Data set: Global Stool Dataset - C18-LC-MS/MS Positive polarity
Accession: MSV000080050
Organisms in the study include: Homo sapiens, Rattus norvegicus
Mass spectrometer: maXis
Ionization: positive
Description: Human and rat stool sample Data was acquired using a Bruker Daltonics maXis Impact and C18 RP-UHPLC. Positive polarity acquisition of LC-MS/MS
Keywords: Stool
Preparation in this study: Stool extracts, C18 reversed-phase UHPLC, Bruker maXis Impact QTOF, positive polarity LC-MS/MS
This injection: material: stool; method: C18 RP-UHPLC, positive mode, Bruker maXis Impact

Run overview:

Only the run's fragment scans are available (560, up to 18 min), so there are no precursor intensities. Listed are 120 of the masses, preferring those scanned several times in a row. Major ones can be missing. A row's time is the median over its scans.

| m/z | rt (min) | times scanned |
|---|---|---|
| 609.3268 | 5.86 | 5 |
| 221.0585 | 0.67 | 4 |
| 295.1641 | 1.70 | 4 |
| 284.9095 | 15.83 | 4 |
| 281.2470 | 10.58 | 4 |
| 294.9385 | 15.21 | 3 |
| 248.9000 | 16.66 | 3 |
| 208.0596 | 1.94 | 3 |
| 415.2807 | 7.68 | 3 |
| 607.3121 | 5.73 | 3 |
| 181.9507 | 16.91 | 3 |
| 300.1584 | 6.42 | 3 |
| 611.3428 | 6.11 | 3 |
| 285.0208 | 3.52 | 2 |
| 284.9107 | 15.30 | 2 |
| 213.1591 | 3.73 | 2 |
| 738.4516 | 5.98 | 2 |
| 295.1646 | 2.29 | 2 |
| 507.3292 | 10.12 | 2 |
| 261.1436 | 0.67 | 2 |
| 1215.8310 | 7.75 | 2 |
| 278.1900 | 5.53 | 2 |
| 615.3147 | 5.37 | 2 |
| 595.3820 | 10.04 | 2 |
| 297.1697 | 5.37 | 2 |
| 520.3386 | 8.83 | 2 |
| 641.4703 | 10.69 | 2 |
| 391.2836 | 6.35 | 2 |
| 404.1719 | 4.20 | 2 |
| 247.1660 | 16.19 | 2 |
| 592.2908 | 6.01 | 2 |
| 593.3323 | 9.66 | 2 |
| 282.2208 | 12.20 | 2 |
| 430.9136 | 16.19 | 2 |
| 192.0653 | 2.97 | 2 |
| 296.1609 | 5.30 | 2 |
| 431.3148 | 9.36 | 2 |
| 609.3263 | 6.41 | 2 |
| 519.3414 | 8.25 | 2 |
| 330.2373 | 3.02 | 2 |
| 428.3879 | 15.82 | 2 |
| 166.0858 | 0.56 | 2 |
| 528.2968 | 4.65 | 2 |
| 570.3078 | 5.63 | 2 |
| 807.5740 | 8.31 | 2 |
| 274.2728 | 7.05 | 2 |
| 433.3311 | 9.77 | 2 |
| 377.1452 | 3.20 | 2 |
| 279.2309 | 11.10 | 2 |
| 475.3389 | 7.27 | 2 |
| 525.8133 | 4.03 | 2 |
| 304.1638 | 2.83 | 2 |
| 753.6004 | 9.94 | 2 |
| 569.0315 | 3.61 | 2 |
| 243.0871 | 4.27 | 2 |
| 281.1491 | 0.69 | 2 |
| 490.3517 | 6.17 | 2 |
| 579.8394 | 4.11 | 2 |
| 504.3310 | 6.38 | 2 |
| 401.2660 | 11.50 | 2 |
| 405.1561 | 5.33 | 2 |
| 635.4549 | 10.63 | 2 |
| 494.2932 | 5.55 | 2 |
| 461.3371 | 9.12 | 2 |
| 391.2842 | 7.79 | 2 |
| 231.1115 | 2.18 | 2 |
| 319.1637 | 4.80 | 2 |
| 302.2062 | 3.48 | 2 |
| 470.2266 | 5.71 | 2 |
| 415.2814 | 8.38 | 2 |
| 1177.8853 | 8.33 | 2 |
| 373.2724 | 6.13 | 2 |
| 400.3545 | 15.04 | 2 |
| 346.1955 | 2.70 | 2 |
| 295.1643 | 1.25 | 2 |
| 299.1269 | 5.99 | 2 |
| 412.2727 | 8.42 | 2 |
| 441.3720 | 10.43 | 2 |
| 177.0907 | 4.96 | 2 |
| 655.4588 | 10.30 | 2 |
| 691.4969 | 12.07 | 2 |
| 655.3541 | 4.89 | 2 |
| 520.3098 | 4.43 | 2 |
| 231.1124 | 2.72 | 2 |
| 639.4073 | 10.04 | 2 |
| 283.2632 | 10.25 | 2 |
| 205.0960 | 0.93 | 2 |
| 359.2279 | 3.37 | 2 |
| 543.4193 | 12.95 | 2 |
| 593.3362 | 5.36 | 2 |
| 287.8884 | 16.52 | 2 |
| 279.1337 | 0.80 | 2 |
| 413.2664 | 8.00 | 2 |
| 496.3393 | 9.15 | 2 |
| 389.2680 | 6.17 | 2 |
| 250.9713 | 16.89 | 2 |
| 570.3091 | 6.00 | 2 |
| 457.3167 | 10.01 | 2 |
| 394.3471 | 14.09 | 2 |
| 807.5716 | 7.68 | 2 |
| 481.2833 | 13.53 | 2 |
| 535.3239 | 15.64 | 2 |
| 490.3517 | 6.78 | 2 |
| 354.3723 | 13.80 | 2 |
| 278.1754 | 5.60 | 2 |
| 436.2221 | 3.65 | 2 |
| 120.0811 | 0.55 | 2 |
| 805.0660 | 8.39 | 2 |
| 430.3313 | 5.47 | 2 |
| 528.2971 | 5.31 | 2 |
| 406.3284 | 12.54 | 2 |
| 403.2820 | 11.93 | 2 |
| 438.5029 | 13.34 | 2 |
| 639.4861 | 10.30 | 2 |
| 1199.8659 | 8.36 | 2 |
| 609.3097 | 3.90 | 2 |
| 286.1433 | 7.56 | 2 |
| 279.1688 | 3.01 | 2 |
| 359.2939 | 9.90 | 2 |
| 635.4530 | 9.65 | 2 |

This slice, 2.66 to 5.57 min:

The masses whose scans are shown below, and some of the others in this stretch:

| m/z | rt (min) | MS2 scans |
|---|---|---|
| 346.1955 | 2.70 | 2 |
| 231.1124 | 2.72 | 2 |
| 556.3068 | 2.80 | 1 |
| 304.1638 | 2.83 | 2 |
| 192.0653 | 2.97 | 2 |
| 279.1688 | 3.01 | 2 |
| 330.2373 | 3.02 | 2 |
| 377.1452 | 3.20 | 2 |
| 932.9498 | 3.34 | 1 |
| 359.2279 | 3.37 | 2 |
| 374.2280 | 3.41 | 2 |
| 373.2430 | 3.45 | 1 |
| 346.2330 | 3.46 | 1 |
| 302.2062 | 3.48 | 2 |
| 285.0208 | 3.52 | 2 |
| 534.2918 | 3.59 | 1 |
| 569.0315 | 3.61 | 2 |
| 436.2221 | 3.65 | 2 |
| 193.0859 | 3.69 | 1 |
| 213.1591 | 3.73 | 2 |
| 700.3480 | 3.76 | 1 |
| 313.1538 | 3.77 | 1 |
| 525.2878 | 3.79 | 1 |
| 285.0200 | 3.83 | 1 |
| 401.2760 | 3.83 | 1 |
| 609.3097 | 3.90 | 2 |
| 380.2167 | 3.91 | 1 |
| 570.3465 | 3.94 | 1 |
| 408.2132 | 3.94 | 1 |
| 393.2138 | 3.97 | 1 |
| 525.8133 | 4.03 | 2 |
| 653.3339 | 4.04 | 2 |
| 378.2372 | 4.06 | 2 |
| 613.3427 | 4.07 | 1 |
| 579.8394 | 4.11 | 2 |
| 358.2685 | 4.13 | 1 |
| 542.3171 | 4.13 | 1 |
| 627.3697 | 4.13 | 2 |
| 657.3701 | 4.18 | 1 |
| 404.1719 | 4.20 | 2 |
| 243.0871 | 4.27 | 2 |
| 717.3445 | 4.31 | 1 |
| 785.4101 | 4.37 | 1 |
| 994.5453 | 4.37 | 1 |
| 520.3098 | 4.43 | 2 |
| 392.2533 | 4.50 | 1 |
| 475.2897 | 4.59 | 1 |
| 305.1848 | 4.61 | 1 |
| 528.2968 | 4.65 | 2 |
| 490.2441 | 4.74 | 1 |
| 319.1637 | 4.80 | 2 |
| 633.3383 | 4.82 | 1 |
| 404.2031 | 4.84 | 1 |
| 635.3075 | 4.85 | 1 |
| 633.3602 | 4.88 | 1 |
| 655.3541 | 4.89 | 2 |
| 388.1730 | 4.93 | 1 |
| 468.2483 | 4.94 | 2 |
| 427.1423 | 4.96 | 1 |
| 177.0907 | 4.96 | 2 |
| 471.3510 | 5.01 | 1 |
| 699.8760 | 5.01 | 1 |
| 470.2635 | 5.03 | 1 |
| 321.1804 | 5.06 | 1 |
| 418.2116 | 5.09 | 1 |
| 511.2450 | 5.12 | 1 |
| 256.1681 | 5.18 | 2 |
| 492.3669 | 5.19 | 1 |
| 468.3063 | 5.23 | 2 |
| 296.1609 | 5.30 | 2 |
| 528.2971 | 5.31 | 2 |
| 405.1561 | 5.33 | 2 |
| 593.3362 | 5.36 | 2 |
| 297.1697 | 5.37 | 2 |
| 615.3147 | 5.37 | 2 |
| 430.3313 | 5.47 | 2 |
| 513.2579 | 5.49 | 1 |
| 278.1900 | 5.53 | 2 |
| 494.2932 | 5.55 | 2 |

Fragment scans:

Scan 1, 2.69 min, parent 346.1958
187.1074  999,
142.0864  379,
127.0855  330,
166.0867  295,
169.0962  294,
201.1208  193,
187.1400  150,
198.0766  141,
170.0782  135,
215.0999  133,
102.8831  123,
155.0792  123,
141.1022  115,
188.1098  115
Best ion formula, uncertain: C15H28N3O6+. A better scan would help confirm this. (p = 0.75).
Assigned peaks: 198.0766 = C9H12NO4+ | 187.1074 = C8H15N2O3+ | 169.0962 = C8H13N2O2+ | 166.0867 = C9H12NO2+ | 142.0864 = C7H12NO2+ | 141.1022 = C7H13N2O+ | 127.0855 = C6H11N2O+
Candidates for C15H27N3O6 [M+H]+, with the chance of each: Val-Asp-Ile, CCC(C)C(NC(=O)C(CC(=O)O)NC(=O)C(N)C(C)C)C(=O)O 10% | Asp-Val-Leu, CC(C)CC(NC(=O)C(NC(=O)C(N)CC(=O)O)C(C)C)C(=O)O 4% | Leu-Asp-Val, CC(C)CC(N)C(=O)NC(CC(=O)O)C(=O)NC(C(=O)O)C(C)C 3% | not listed 83%

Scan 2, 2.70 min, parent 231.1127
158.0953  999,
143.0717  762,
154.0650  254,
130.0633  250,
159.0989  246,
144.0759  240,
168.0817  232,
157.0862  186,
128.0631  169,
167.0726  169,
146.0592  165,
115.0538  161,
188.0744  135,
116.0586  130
Likely Tetrahydroharman-3-carboxylic acid, CC1NC(C(=O)O)Cc2c1[nH]c1ccccc21 (C13H14N2O2, [M+H]+). (p = 0.81). Likely class: Harmala alkaloids.
Assigned peaks: 167.0726 = C12H9N+• | 158.0953 = C11H12N+ loss of C2H3NO2 | 154.0650 = C11H8N+ loss of C2H7NO2 | 146.0592 = C9H8NO+ loss of C4H7NO | 143.0717 = C10H9N+• | 115.0538 = C9H7+
Candidates for C13H14N2O2 [M+H]+, with the chance of each: Tetrahydroharman-3-carboxylic acid, CC1NC(C(=O)O)Cc2c1[nH]c1ccccc21 81% | not listed 19%

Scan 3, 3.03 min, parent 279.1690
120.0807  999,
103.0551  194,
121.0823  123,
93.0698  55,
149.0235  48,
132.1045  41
Ion C15H23N2O3+, likely [M+H]+ of C15H22N2O3; structure open. (p = 0.82). Likely class: Carboxylic acids and derivatives. A better scan would help confirm this.
Assigned peaks: 149.0235 = C8H5O3+ | 120.0807 = C8H10N+ | 93.0698 = C7H9+

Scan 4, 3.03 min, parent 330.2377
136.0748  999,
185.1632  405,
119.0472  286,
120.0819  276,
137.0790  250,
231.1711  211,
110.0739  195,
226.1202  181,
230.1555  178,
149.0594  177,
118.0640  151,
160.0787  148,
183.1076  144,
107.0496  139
Composition C16H32N3O4+; not identified further. A better scan would help confirm this.

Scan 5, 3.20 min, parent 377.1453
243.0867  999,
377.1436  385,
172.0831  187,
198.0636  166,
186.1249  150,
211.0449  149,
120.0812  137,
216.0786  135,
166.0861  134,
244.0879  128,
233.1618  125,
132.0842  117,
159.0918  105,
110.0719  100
[M+H]+ of C17H20N4O6; best candidate, uncertain: Riboflavin, Cc1cc2nc3c(=O)[nH]c(=O)nc-3n(CC(O)C(O)C(O)CO)c2cc1C. (p = 0.69). Likely class: Pteridines and derivatives.
Assigned peaks: 377.1436 = C17H21N4O6+ (precursor) | 216.0786 = C16H10N+ | 211.0449 = C7H7N4O4+ | 198.0636 = C8H10N2O4+• | 166.0861 = C9H12NO2+ | 159.0918 = C10H11N2+ | 120.0812 = C8H10N+
Candidates for C17H20N4O6 [M+H]+, with the chance of each: Riboflavin, Cc1cc2nc3c(=O)[nH]c(=O)nc-3n(CC(O)C(O)C(O)CO)c2cc1C 69% | Cc1cc2nc3[nH]c(=O)n(CC(O)C(O)C(O)CO)c(=O)c3nc2cc1C 9% | Cc1ccc2c(nc3c(=O)[nH]c(=O)nc-3n2CC(O)C(O)C(O)CO)c1C 4% | Cc1cc2nc(-c3nnco3)c(=O)n(CC(O)C(O)C(O)CO)c2cc1C 3% | not listed 15%

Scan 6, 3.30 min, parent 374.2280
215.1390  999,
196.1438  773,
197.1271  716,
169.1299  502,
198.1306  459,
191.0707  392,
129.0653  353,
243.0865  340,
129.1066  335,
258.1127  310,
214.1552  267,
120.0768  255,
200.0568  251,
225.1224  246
Best ion formula, uncertain: C17H32N3O6+. A better scan would help confirm this. (p = 0.72).
Assigned peaks: 243.0865 = C11H15O6+ | 225.1224 = C11H17N2O3+ | 215.1390 = C10H19N2O3+ | 214.1552 = C10H20N3O2+ | 200.0568 = C11H8N2O2+• | 197.1271 = C10H17N2O2+ | 196.1438 = C10H18N3O+ | 191.0707 = C11H11O3+ | 129.0653 = C5H9N2O2+ | 120.0768 = C3H10N3O2+
Candidates for C17H31N3O6 [M+H]+, with the chance of each: Glu-Leu-Leu, CC(C)CC(NC(=O)C(CC(C)C)NC(=O)C(N)CCC(=O)O)C(=O)O 6% | Glu-Leu-Ile, CCC(C)C(NC(=O)C(CC(C)C)NC(=O)C(N)CCC(=O)O)C(=O)O 4% | CC(C)CC(NC(=O)C(CC(C)C)NC(=O)CCC(N)C(=O)O)C(=O)O 4% | Glu-Ile-Leu, CCC(C)C(NC(=O)C(N)CCC(=O)O)C(=O)NC(CC(C)C)C(=O)O 4% | not listed 82%

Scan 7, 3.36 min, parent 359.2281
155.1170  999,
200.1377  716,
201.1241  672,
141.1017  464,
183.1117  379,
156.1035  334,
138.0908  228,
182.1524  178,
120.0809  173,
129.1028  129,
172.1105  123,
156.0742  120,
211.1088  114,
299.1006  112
Tentatively Asn-Ile-Leu, CCC(C)C(NC(=O)C(N)CC(N)=O)C(=O)NC(CC(C)C)C(=O)O or a related isomer (C16H30N4O5, [M+H]+). (p = 0.51).
Assigned peaks: 211.1088 = C13H13N3+• | 201.1241 = C9H17N2O3+ | 200.1377 = C9H18N3O2+ | 183.1117 = C9H15N2O2+ | 182.1524 = C11H20NO+ | 172.1105 = C12H14N+ | 155.1170 = C8H15N2O+ | 141.1017 = C7H13N2O+ | 138.0908 = C8H12NO+ | 129.1028 = C6H13N2O+ | 120.0809 = C8H10N+

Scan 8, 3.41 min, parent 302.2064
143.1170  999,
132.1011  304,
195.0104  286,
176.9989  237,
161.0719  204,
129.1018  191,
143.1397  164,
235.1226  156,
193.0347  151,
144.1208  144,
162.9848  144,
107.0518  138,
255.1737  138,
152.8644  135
Best ion formula, uncertain: C14H28N3O4+. This spectrum alone may not be enough to confirm it. Some main peaks are unassigned, so the spectrum may be mixed.

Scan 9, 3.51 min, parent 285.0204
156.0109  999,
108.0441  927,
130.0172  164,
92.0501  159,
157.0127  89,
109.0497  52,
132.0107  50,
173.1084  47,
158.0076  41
Likely Sulfachloropyridazine, Nc1ccc(S(=O)(=O)Nc2ccc(Cl)nn2)cc1 (C10H9ClN4O2S, [M+H]+). (p = 0.88). Likely class: Benzene and substituted derivatives.
Assigned peaks: 156.0109 = C6H6NO2S+ (piece *S(=O)(=O)c1ccc(N)cc1) | 132.0107 = C4H6NO2S+ | 108.0441 = C6H6NO+ | 92.0501 = C6H6N+ (piece *c1ccc(N)cc1)
Candidates for C10H9ClN4O2S [M+H]+, with the chance of each: Sulfachloropyridazine, Nc1ccc(S(=O)(=O)Nc2ccc(Cl)nn2)cc1 88% | Sulfaclozine, Nc1ccc(S(=O)(=O)Nc2cncc(Cl)n2)cc1 4% | not listed 8%

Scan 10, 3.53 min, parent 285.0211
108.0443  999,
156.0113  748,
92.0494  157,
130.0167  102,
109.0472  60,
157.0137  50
Likely Sulfachloropyridazine, Nc1ccc(S(=O)(=O)Nc2ccc(Cl)nn2)cc1 (C10H9ClN4O2S, [M+H]+). (p = 0.90). Likely class: Benzene and substituted derivatives.
Assigned peaks: 156.0113 = C6H6NO2S+ (piece *S(=O)(=O)c1ccc(N)cc1) | 130.0167 = C4H5ClN3+ (piece *Nc1ccc(Cl)nn1) | 108.0443 = C6H6NO+ | 92.0494 = C6H6N+ (piece *c1ccc(N)cc1)
Candidates for C10H9ClN4O2S [M+H]+, with the chance of each: Sulfachloropyridazine, Nc1ccc(S(=O)(=O)Nc2ccc(Cl)nn2)cc1 90% | Sulfaclozine, Nc1ccc(S(=O)(=O)Nc2cncc(Cl)n2)cc1 4% | not listed 6%

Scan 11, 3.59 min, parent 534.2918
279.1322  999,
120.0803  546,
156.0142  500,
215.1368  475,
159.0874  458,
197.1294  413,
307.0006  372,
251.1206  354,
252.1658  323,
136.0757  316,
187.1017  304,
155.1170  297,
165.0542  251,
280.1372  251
Fragments with one fitting formula: 136.0757 C8H10NO+, 120.0803 C8H10N+. Commonly read as 136.0757 (tyrosine immonium), 120.0803 (phenylalanine immonium), though other structures fit.

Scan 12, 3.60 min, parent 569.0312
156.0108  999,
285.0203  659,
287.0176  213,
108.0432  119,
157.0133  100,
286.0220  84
Composition C20H19Cl2N8O4S2+; not identified further. (p = 1.00). Likely class: Benzene and substituted derivatives.
Assigned peaks: 108.0432 = C6H6NO+

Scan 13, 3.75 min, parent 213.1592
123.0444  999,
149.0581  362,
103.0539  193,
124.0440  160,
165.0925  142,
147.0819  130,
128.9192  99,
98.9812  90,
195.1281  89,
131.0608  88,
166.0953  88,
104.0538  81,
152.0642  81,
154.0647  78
Best ion formula, uncertain: C11H21N2O2+. Some main peaks are unassigned, so the spectrum may be mixed.

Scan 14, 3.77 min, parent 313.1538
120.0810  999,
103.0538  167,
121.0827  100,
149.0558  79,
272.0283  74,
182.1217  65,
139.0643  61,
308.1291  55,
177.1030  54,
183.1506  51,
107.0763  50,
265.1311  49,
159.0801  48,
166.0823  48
Ion C18H21N2O3+, likely [M+H]+ of C18H20N2O3; structure open. (p = 1.00). Likely class: Carboxylic acids and derivatives.
Assigned peaks: 265.1311 = C17H17N2O+ loss of CH4O2 | 159.0801 = C11H11O+ | 120.0810 = C8H10N+ | 103.0538 = C8H7+
Candidates for C18H20N2O3 [M+H]+, with the chance of each: Phe-Phe, NC(Cc1ccccc1)C(=O)NC(Cc1ccccc1)C(=O)O 38% | Cc1ccc(NC(=O)NC(Cc2ccccc2)C(=O)O)cc1C 7% | not listed 55%

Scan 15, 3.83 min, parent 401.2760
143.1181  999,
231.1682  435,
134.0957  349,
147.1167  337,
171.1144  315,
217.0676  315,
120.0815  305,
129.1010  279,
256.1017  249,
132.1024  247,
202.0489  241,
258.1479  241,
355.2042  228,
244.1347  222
Fragments with one fitting formula: 147.1167 C11H15+, 143.1181 C7H15N2O+, 134.0957 C9H12N+, 132.1024 C6H14NO2+, 120.0815 C8H10N+. Commonly read as 120.0815 (phenylalanine immonium), though other structures fit.

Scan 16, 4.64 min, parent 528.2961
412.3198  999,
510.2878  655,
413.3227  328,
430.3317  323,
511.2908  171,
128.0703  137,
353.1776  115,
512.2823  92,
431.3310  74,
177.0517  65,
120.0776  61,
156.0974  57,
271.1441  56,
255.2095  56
Ion C27H46NO7S+, likely [M+H]+ of C27H45NO7S; structure open. (p = 0.92). Likely class: Steroids and steroid derivatives.
Assigned peaks: 510.2878 = C27H44NO6S+ loss of H2O | 430.3317 = C27H44NO3+ loss of H2O4S | 353.1776 = C19H29O4S+ | 255.2095 = C19H27+ | 128.0703 = C6H10NO2+

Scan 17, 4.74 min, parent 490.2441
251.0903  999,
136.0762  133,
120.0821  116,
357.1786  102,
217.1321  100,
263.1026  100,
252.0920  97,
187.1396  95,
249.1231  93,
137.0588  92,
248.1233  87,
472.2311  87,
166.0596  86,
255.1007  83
Best ion formula, uncertain: C27H32N5O4+. (p = 0.52).
Assigned peaks: 472.2311 = C27H30N5O3+ loss of H2O | 357.1786 = C20H25N2O4+ | 263.1026 = C13H15N2O4+ | 255.1007 = C16H15O3+ | 251.0903 = C14H11N4O+ | 249.1231 = C13H17N2O3+ | 217.1321 = C13H17N2O+ | 166.0596 = C7H8N3O2+ | 137.0588 = C8H9O2+ | 136.0762 = C8H10NO+

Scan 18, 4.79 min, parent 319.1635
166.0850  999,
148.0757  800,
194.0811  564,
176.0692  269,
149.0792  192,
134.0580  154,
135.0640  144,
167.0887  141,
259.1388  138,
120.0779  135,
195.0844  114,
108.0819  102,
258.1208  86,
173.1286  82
Ion C17H23N2O4+, likely [M+H]+ of C17H22N2O4; structure open. (p = 0.83).
Assigned peaks: 194.0811 = C10H12NO3+ | 176.0692 = C10H10NO2+ | 173.1286 = C8H17N2O2+ | 166.0850 = C9H12NO2+ | 148.0757 = C9H10NO+ | 135.0640 = C5H11O4+

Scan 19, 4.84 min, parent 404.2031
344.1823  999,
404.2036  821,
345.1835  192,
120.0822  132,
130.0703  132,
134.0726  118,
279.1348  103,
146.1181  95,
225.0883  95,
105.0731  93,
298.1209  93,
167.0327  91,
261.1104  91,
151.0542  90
Best ion formula, uncertain: C20H31NNaO6+. (p = 0.76).
Assigned peaks: 404.2036 = C20H31NNaO6+ (precursor) | 344.1823 = C18H27NNaO4+ loss of C2H4O2 | 225.0883 = C13H14NaO2+ | 167.0327 = C8H7O4+ | 151.0542 = C12H7+ | 146.1181 = C7H16NO2+ | 134.0726 = C9H10O+•

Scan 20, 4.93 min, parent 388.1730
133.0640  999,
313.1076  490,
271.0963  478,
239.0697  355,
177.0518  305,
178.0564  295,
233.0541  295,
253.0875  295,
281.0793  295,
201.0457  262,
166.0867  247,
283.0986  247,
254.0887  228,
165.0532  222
Best ion formula, uncertain: C21H26NO6+. A better scan would help confirm this. (p = 0.87).
Assigned peaks: 313.1076 = C18H17O5+ loss of C3H9NO | 283.0986 = C20H13NO+• | 271.0963 = C16H15O4+ | 253.0875 = C19H11N+• | 239.0697 = C15H11O3+ | 166.0867 = C9H12NO2+ | 165.0532 = C9H9O3+ | 133.0640 = C9H9O+

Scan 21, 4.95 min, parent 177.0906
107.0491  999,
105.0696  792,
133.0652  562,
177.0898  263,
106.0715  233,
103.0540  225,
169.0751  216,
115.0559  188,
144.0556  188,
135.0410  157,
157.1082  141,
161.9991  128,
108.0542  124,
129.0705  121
Composition C11H13O2+; not identified further. A better scan would help confirm this. (p = 0.97).
Assigned peaks: 177.0898 = C11H13O2+ (precursor) | 144.0556 = C10H8O+• | 133.0652 = C9H9O+ loss of C2H4O | 129.0705 = C10H9+ loss of CH4O2 | 107.0491 = C7H7O+ loss of C4H6O | 105.0696 = C8H9+ loss of C3H4O2 | 103.0540 = C8H7+ loss of C3H6O2
Candidates, with the chance of each: 5-(4-hydroxyphenyl) valeric acid, O=C(O)CCCCc1ccc(O)cc1 as [M+H-H2O]+ 4% | 5-(3-hydroxyphenyl)pentanoic Acid, O=C(O)CCCCc1cccc(O)c1 as [M+H-H2O]+ 3% | 2-hydroxy-6,7,8,9-tetrahydrobenzo[7]annulen-5-one, O=C1CCCCc2cc(O)ccc21 as [M+H]+ 3% | not listed 90%

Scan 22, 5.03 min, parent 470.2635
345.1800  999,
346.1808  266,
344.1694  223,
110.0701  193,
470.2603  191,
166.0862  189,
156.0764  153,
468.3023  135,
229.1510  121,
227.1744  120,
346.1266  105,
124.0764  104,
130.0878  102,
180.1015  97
Unknown.

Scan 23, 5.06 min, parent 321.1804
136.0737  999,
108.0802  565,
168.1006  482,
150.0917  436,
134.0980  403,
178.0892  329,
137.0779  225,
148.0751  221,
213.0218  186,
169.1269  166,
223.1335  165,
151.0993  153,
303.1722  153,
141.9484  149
Ion C17H25N2O4+, likely [M+H]+ of C17H24N2O4; structure open. (p = 0.76).
Assigned peaks: 223.1335 = C13H19O3+ loss of C4H6N2O | 168.1006 = C9H14NO2+ | 151.0993 = C9H13NO+• | 150.0917 = C9H12NO+ | 148.0751 = C9H10NO+ | 108.0802 = C7H10N+

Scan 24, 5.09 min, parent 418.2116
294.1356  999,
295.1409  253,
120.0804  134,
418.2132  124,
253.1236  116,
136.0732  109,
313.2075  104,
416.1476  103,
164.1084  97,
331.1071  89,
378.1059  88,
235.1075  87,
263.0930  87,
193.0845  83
Fragments with one fitting formula: 120.0804 C8H10N+.

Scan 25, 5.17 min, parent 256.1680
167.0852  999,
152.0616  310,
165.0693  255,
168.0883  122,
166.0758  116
Composition C17H22NO+; not identified further. (p = 1.00). Likely class: Benzene and substituted derivatives.
Assigned peaks: 167.0852 = C13H11+ loss of C4H11NO | 152.0616 = C12H8+•

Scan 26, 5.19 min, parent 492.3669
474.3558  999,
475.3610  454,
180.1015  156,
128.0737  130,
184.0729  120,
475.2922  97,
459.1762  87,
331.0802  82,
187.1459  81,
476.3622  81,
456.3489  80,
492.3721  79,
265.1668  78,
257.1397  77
Best ion formula, uncertain: C29H50NO5+. (p = 0.80).
Assigned peaks: 492.3721 = C29H50NO5+ (precursor) | 474.3558 = C29H48NO4+ loss of H2O | 456.3489 = C29H46NO3+ loss of 2 H2O | 180.1015 = C10H14NO2+

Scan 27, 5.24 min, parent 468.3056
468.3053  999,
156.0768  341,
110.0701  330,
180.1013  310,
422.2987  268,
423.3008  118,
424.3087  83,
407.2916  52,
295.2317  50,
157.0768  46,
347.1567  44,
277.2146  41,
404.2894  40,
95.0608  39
Ion C24H42N3O6+, likely [M+H]+ of C24H41N3O6; structure open. (p = 0.89).
Assigned peaks: 468.3053 = C24H42N3O6+ (precursor) | 422.2987 = C23H40N3O4+ loss of CH2O2 | 407.2916 = C23H39N2O4+ loss of CH3NO2 | 404.2894 = C23H38N3O3+ loss of CH2O2 + H2O | 277.2146 = C18H29O2+ | 180.1013 = C10H14NO2+ | 156.0768 = C6H10N3O2+ | 110.0701 = C5H8N3+ | 95.0608 = C5H7N2+

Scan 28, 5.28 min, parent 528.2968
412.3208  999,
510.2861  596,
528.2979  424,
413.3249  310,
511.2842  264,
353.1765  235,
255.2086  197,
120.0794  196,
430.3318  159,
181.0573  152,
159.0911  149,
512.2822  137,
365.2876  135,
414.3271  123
Best ion formula, uncertain: C27H46NO7S+. (p = 0.79). Likely class: Steroids and steroid derivatives.
Assigned peaks: 528.2979 = C27H46NO7S+ (precursor) | 510.2861 = C27H44NO6S+ loss of H2O | 430.3318 = C27H44NO3+ loss of H2O4S | 412.3208 = C24H46NO2S+ | 353.1765 = C19H29O4S+ | 255.2086 = C19H27+ | 120.0794 = C8H10N+

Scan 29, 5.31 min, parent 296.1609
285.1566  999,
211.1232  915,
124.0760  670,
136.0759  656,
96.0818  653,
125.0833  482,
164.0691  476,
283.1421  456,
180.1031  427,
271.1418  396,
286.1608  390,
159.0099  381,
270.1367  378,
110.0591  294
Fragments with one fitting formula: 136.0759 C8H10NO+, 124.0760 C7H10NO+. Commonly read as 136.0759 (tyrosine immonium), though other structures fit.

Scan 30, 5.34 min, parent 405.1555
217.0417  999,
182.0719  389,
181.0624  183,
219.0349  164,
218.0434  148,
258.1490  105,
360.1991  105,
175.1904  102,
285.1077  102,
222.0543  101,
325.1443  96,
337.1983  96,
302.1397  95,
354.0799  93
Best ion formula, uncertain: C21H26ClN2O4+. (p = 0.56).
Assigned peaks: 258.1490 = C16H20NO2+ | 222.0543 = C14H8NO2+ | 217.0417 = C13H10ClO+ | 182.0719 = C10H13ClN+ | 181.0624 = C7H14ClO3+
Candidates for C21H25ClN2O4 [M+H]+, with the chance of each: O=C(O)COCCN1CCN(C(c2ccccc2)c2ccc(Cl)c(O)c2)CC1 (in silico) 9% | O=C(O)COCCN1CCN(C(c2ccc(O)cc2)c2ccccc2Cl)CC1 (in silico) 3% | not listed 88%

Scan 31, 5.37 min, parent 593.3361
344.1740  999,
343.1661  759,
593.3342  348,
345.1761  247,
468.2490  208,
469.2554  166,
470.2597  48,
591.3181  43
Ion C33H45N4O6+, likely [M+H]+ of C33H44N4O6; structure open. (p = 0.88). Likely class: Tetrapyrroles and derivatives.
Assigned peaks: 593.3342 = C33H45N4O6+ (precursor) | 469.2554 = C28H37O6+ | 344.1740 = C22H22N3O+
Candidates for C33H44N4O6 [M+H]+, with the chance of each: CCC1=C(C)C(=O)NC1CC1=NC(=Cc2[nH]c(CC3NC(=O)C(CC)C3C)c(C)c2CCC(=O)O)C(CCC(=O)O)=C1C (in silico) 12% | CCC=C(C)C(Cc1[nH]c(C=C2N=C(CC3NC(=O)C(C)=C3CC)C(C)=C2CCC(=O)O)c(CCC(=O)O)c1C)NC=O 4% | not listed 84%

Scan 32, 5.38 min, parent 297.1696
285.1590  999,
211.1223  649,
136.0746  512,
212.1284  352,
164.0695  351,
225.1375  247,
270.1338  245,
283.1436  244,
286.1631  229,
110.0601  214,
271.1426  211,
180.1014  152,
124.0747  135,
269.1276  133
Fragments with one fitting formula: 110.0601 C6H8NO+.

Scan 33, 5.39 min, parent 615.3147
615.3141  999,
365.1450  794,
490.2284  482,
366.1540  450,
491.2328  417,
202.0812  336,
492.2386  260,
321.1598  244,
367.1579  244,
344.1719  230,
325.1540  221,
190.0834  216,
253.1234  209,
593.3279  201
Elutes with scan 31, and the two masses fit one molecule, C33H44N4O6, as [M+H]+ there and [M+Na]+ here. That would make the ion C33H44N4NaO6+.
Assigned peaks: 615.3141 = C33H44N4NaO6+ (precursor) | 492.2386 = C29H34NO6+ | 491.2328 = C32H31N2O3+ | 490.2284 = C26H33N3NaO5+ | 344.1719 = C20H23N3NaO+ | 202.0812 = C7H12N3O4+ | 190.0834 = C9H13NNaO2+

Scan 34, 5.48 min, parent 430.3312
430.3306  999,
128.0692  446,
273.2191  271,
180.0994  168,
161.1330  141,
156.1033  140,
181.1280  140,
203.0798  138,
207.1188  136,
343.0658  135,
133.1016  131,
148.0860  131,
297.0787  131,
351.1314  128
Composition C27H44NO3+; not identified further. Some main peaks are unassigned, so the spectrum may be mixed.

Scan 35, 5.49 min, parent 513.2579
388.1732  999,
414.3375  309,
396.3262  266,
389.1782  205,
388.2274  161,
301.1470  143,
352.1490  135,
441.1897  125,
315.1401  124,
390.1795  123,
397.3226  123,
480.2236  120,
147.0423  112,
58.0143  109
Not annotated.

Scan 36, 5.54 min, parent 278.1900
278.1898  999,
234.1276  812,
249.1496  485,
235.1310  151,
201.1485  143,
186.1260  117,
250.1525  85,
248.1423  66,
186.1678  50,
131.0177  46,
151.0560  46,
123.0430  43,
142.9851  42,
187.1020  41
Composition C20H24N+; not identified further. A better scan would help confirm this. (p = 0.97).
Assigned peaks: 278.1898 = C20H24N+ (precursor) | 249.1496 = C18H19N+• | 248.1423 = C18H18N+ loss of C2H6 | 234.1276 = C17H16N+ loss of C3H8 | 186.1260 = C13H16N+ loss of C7H8

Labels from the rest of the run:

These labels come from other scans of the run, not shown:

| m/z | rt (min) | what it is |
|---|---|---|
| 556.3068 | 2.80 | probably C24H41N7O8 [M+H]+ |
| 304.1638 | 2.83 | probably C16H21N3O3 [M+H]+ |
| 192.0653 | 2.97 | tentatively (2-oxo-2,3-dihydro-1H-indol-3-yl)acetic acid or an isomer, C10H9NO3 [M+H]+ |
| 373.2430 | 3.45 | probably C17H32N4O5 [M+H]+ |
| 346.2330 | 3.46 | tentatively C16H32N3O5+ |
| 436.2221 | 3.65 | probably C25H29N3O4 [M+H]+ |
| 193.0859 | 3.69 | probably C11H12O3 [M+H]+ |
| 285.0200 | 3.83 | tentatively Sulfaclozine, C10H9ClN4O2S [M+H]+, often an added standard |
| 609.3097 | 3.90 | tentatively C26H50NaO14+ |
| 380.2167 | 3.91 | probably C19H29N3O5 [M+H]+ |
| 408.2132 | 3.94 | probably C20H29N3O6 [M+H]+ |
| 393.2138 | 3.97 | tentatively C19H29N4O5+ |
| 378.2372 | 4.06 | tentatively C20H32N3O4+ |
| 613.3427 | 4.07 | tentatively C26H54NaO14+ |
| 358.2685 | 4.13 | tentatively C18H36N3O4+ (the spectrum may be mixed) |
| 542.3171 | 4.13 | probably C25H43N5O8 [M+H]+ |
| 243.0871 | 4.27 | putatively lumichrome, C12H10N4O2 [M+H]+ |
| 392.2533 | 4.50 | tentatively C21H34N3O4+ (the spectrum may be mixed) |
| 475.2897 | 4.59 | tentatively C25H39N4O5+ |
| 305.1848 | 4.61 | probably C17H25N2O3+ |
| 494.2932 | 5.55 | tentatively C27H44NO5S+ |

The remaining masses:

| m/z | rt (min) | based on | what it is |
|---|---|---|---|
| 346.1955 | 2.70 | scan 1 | tentatively C15H28N3O6+ |
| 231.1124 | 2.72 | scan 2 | likely Tetrahydroharman-3-carboxylic acid, C13H14N2O2 [M+H]+ |
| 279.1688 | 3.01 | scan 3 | probably C15H22N2O3 [M+H]+ |
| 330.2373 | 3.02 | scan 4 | probably C16H32N3O4+ |
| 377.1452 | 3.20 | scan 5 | tentatively Riboflavin, C17H20N4O6 [M+H]+ |
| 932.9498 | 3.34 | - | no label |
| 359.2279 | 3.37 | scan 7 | tentatively Asn-Ile-Leu or an isomer, C16H30N4O5 [M+H]+ |
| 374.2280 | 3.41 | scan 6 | tentatively C17H32N3O6+ |
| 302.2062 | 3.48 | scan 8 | tentatively C14H28N3O4+ (the spectrum may be mixed) |
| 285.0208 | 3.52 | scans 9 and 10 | likely Sulfachloropyridazine, C10H9ClN4O2S [M+H]+, often an added standard |
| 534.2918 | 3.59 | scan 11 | no label |
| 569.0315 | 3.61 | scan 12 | C20H19Cl2N8O4S2+ |
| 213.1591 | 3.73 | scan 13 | tentatively C11H21N2O2+ (the spectrum may be mixed) |
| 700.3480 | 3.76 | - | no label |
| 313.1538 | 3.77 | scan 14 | probably C18H20N2O3 [M+H]+ |
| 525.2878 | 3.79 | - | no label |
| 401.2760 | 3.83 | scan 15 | no label |
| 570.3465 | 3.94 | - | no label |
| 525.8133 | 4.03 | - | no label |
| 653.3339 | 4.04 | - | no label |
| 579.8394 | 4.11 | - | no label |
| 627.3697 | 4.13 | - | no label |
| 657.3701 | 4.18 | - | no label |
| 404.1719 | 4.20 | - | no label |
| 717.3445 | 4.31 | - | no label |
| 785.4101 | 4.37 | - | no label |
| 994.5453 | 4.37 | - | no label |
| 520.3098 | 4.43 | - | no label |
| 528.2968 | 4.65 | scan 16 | probably C27H45NO7S [M+H]+ |
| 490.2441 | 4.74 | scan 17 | tentatively C27H32N5O4+ |
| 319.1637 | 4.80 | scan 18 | probably C17H22N2O4 [M+H]+ |
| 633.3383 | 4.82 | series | probably a PEG-type polymer or detergent, in a series with steps of C2H4O |
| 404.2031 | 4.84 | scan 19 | tentatively C20H31NNaO6+ |
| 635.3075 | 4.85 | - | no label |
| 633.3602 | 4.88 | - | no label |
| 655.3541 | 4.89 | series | probably a PEG-type polymer or detergent, in a series with steps of C2H4O |
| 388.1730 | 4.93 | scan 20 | tentatively C21H26NO6+ |
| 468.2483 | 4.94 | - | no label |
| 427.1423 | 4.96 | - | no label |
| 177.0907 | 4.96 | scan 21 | probably C11H13O2+ |
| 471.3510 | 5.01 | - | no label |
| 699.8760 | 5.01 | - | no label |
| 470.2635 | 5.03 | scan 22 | no label |
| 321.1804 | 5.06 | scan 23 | probably C17H24N2O4 [M+H]+ |
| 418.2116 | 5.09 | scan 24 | no label |
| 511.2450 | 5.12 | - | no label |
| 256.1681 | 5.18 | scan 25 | C17H22NO+ |
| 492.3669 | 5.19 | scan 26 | tentatively C29H50NO5+ |
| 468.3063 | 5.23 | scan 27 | probably C24H41N3O6 [M+H]+ |
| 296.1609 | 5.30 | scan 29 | no label |
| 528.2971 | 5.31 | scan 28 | tentatively C27H46NO7S+ |
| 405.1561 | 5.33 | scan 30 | tentatively C21H26ClN2O4+ |
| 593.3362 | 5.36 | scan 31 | probably C33H44N4O6 [M+H]+ |
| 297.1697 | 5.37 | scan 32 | no label |
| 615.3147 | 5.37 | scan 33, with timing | probably [M+Na]+ of the molecule that gives 593.3362 (C33H44N4O6) |
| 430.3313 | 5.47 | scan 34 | probably C27H44NO3+ (the spectrum may be mixed) |
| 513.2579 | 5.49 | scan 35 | no label |
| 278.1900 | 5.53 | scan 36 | probably C20H24N+ |

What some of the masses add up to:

- At 5.36 min, 2 masses probably come from one molecule, C33H44N4O6: 593.3362 [M+H]+ and 615.3147 [M+Na]+.